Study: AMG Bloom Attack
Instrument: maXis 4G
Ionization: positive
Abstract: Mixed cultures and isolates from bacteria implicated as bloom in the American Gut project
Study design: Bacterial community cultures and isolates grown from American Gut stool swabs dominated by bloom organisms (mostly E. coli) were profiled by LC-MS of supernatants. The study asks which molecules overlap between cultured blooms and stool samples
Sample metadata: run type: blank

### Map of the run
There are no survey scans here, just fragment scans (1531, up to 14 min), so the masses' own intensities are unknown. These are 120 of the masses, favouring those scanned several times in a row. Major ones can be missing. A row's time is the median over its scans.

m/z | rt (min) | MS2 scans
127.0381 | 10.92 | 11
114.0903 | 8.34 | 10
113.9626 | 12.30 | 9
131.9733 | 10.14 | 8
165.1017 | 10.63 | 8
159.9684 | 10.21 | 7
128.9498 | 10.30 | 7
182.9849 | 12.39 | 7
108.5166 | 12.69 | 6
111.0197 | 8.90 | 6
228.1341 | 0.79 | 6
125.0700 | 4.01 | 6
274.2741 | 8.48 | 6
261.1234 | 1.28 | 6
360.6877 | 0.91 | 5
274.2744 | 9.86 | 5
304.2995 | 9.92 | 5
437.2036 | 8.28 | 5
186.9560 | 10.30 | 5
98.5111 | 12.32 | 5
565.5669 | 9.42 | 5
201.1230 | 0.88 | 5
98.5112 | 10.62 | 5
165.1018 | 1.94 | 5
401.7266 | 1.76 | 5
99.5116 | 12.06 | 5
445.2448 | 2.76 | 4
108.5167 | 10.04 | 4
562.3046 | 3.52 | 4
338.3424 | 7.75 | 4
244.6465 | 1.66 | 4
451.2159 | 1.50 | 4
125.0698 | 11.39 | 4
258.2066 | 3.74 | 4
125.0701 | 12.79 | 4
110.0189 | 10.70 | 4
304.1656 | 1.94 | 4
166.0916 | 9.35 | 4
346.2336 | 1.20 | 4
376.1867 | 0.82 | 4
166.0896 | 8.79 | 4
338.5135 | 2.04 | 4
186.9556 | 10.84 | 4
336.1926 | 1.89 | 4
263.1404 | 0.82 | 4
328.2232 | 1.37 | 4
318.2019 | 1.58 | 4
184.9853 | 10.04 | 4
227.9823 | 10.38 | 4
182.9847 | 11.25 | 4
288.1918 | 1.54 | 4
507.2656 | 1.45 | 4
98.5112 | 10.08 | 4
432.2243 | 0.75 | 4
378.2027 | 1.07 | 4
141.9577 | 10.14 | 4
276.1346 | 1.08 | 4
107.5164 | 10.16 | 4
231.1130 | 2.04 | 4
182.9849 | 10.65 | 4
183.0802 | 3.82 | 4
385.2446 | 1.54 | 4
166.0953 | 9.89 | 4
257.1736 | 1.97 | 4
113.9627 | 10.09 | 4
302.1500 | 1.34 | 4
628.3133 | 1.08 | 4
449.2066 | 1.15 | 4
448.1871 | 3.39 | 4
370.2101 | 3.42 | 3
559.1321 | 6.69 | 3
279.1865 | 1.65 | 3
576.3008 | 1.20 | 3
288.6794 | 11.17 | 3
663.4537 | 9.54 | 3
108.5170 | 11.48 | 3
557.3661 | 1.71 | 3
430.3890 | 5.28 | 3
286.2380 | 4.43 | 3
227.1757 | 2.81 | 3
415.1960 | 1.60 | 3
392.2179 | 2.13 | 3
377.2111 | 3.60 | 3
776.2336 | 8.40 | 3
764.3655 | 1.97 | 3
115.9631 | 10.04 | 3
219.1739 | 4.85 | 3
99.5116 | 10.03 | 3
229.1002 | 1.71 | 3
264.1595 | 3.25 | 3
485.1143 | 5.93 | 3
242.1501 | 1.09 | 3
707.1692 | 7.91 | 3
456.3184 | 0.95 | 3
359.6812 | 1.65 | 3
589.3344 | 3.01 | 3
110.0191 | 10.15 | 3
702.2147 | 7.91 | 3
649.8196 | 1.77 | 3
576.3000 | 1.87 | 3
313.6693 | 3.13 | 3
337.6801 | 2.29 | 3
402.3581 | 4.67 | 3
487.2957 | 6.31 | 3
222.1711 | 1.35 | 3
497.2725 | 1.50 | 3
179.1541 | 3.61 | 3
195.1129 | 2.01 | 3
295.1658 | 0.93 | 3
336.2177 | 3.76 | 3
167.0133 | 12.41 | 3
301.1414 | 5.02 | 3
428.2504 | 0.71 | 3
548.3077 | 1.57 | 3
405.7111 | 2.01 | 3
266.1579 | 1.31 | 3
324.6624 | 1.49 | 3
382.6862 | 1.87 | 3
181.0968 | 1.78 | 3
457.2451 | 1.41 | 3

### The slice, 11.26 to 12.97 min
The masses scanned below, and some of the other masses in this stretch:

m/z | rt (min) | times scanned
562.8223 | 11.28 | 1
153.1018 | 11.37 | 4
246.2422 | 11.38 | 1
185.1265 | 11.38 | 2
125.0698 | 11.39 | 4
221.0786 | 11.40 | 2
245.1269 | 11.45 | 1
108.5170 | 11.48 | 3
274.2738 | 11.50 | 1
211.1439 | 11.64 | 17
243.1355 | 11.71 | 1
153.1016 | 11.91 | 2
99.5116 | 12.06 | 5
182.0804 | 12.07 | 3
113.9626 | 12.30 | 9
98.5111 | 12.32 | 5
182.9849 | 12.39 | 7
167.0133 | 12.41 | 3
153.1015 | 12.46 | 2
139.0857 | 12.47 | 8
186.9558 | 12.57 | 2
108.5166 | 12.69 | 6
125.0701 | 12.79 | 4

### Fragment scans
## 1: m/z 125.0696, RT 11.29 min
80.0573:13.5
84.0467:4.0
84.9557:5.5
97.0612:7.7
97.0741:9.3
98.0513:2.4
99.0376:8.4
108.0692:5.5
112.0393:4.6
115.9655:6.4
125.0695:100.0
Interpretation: Ion formula probably C6H9N2O+. A better scan would help confirm this.

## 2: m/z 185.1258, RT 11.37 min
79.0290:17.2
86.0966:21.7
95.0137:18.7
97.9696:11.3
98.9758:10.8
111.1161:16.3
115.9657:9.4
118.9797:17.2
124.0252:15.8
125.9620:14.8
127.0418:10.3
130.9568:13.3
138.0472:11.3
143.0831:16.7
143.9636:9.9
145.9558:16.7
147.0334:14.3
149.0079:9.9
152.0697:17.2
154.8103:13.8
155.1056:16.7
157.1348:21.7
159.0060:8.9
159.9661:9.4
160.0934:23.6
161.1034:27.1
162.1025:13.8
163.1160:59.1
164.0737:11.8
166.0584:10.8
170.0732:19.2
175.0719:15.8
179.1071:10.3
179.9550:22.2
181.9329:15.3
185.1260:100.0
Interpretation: By mass alone: 111.1161 C8H15+, 86.0966 C5H12N+. Often a marker: 86.0966 (leucine or isoleucine immonium); isomers are possible. No formula scored well. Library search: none.

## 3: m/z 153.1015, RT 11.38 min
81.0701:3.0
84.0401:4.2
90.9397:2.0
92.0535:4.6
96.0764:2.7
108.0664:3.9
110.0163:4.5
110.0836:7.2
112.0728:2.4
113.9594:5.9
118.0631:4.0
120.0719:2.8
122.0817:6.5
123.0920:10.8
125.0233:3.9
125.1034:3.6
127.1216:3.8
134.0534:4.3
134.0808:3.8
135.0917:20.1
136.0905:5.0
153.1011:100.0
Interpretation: Ion C8H13N2O+, likely [M+H]+ of C8H12N2O; structure open. A better scan would help confirm this. Confidence 0.90.
Annotated peaks:
  153.1011: precursor
  135.0917: C8H11N2+
  123.0920: C7H11N2+
  118.0631: C8H8N+
  81.0701: C6H9+

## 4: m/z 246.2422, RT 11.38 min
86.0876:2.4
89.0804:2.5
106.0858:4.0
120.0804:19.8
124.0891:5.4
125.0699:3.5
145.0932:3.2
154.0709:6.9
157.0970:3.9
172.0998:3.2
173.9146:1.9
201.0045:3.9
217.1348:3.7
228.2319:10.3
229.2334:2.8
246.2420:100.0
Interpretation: Ion formula C14H32NO2+; adduct and structure open. A better scan would help confirm this.

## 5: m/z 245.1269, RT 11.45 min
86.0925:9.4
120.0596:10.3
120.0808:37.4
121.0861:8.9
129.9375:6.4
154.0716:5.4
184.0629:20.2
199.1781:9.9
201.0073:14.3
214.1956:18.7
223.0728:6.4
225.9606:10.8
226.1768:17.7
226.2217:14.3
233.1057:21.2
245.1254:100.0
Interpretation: Ion formula C14H17N2O2+; adduct and structure open. A better scan would help confirm this.

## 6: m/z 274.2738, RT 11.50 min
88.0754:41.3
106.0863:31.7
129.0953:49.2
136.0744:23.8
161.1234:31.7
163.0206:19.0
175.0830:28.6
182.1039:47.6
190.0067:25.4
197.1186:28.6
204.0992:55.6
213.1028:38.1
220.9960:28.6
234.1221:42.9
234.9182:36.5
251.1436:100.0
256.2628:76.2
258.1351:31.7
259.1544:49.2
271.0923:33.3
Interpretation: Losses from the precursor: H2O to 256.2628. By mass alone: 106.0863 C4H12NO2+, 88.0754 C4H10NO+. No formula scored well. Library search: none.

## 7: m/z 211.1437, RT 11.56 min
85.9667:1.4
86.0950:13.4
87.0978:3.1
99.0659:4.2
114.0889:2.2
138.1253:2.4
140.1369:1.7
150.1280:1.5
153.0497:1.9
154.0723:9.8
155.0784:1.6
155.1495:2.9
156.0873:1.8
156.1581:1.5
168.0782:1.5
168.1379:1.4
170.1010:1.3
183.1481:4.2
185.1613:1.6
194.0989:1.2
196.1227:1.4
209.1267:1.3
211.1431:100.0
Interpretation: Ion formula probably C11H19N2O2+. Confidence 0.76.
Annotated peaks:
  211.1431: precursor
  183.1481: C10H19N2O+
  168.1379: C10H18NO+
  150.1280: C10H16N+
  138.1253: C9H16N+
  86.0950: C5H12N+
Structure candidates for C11H18N2O2 [M+H]+, most likely first:
  Cyclo(proline-leucine), CC(C)CC1NC(=O)C2CCCN2C1=O (39%)
  CCCCC1NC(=O)C2CCCN2C1=O (6%)
  not listed (55%)

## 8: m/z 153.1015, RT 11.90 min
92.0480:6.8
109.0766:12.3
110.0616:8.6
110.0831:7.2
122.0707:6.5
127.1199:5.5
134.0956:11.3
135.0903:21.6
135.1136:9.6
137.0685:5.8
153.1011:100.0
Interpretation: Ion C8H13N2O+, likely [M+H]+ of C8H12N2O; structure open. A better scan would help confirm this. Confidence 0.86.
Annotated peaks:
  153.1011: precursor
  137.0685: C7H9N2O+
  135.0903: C8H11N2+
  109.0766: C6H9N2+
  92.0480: C6H6N+
Structure candidates for C8H12N2O [M+H]+, most likely first:
  2-(3,6-dimethylpyrazin-2-yl)ethanol, Cc1cnc(C)c(CCO)n1 (28%)
  2-(5,6-dimethylpyrazin-2-yl)ethanol, Cc1ncc(CCO)nc1C (6%)
  Cc1cnc(CCO)c(C)n1 (in silico) (5%)
  not listed (61%)

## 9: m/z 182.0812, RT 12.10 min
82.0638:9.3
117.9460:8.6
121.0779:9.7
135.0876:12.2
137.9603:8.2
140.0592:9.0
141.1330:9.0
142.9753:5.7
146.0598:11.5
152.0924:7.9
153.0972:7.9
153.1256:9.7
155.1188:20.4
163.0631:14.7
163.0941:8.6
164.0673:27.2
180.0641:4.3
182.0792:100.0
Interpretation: Ion formula probably C9H12NO3+.

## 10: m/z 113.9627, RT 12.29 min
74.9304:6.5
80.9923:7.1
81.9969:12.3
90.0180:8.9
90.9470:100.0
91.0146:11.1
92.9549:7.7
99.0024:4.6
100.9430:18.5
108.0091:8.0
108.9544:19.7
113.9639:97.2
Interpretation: Reads as iron adduct ion (FeC2H4NO+). A better scan would help confirm this. Confidence 0.89.

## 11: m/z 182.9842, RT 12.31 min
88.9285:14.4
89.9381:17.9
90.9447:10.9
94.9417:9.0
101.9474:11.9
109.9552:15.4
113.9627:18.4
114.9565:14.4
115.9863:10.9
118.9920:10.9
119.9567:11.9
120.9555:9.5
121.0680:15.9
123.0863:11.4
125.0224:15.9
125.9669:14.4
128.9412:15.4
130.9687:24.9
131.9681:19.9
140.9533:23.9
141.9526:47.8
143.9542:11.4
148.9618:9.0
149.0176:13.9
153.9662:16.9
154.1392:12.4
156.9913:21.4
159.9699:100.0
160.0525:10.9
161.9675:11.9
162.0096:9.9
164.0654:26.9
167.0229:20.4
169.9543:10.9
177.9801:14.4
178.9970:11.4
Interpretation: Reads as inorganic or metal-containing ion. A better scan would help confirm this. Confidence 0.78.

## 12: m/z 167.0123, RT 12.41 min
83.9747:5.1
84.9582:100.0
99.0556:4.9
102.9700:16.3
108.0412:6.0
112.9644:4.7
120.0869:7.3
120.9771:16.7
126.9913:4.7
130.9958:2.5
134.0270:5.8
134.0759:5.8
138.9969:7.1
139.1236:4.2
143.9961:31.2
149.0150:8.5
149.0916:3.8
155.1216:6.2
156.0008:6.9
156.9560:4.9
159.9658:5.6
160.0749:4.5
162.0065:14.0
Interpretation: Reads as inorganic or metal-containing ion. Confidence 0.80.

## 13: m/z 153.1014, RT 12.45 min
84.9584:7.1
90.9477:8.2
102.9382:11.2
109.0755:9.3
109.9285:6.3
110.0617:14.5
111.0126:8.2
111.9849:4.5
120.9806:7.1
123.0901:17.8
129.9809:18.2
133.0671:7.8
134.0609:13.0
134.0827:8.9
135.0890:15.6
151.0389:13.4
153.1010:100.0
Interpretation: Ion formula probably C8H13N2O+. A better scan would help confirm this.

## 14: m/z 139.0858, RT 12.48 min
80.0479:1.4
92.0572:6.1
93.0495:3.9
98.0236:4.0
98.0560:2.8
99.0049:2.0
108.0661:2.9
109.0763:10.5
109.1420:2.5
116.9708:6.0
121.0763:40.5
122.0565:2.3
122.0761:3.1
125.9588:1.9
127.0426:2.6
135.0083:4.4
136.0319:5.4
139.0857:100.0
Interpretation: Ion C7H11N2O+, likely [M+H]+ of C7H10N2O; structure open. A better scan would help confirm this. Confidence 0.88.
Annotated peaks:
  139.0857: precursor
  121.0763: C7H9N2+
  109.0763: C6H9N2+

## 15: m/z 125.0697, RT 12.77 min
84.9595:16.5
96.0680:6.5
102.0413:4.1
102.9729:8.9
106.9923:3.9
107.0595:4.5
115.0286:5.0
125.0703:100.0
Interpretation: Ion formula probably C6H9N2O+. A better scan would help confirm this.

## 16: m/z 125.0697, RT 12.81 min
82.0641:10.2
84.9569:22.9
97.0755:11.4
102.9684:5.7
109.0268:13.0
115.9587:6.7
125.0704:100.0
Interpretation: Ion formula probably C6H9N2O+. A better scan would help confirm this.

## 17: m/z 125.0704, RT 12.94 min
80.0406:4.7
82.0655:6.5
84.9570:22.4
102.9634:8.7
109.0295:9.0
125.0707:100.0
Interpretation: Ion formula probably C6H9N2O+. A better scan would help confirm this.

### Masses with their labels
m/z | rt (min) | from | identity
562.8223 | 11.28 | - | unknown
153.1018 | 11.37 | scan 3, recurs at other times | probably C8H12N2O [M+H]+ (perhaps background, or a peak's tail)
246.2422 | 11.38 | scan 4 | probably C14H32NO2+
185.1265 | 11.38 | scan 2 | unknown
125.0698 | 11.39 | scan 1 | tentatively C6H9N2O+
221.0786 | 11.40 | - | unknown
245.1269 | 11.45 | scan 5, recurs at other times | probably C14H17N2O2+ (perhaps background, or a peak's tail)
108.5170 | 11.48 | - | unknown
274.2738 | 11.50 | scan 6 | unknown
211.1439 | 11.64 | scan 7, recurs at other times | tentatively C11H19N2O2+ (perhaps background, or a peak's tail)
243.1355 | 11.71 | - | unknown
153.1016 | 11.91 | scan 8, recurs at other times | probably C8H12N2O [M+H]+ (perhaps background, or a peak's tail)
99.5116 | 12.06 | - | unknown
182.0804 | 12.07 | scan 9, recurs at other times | tentatively C9H12NO3+ (perhaps background, or a peak's tail)
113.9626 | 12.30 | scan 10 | probably an iron adduct ion
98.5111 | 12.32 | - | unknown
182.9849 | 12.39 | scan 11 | probably an inorganic or metal-containing ion
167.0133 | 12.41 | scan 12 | probably an inorganic or metal-containing ion
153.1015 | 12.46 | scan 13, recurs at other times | tentatively C8H13N2O+ (perhaps background, or a peak's tail)
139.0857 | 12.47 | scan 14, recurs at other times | probably C7H10N2O [M+H]+ (perhaps background, or a peak's tail)
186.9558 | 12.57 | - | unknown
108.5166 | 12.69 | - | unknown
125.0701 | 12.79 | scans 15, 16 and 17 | tentatively C6H9N2O+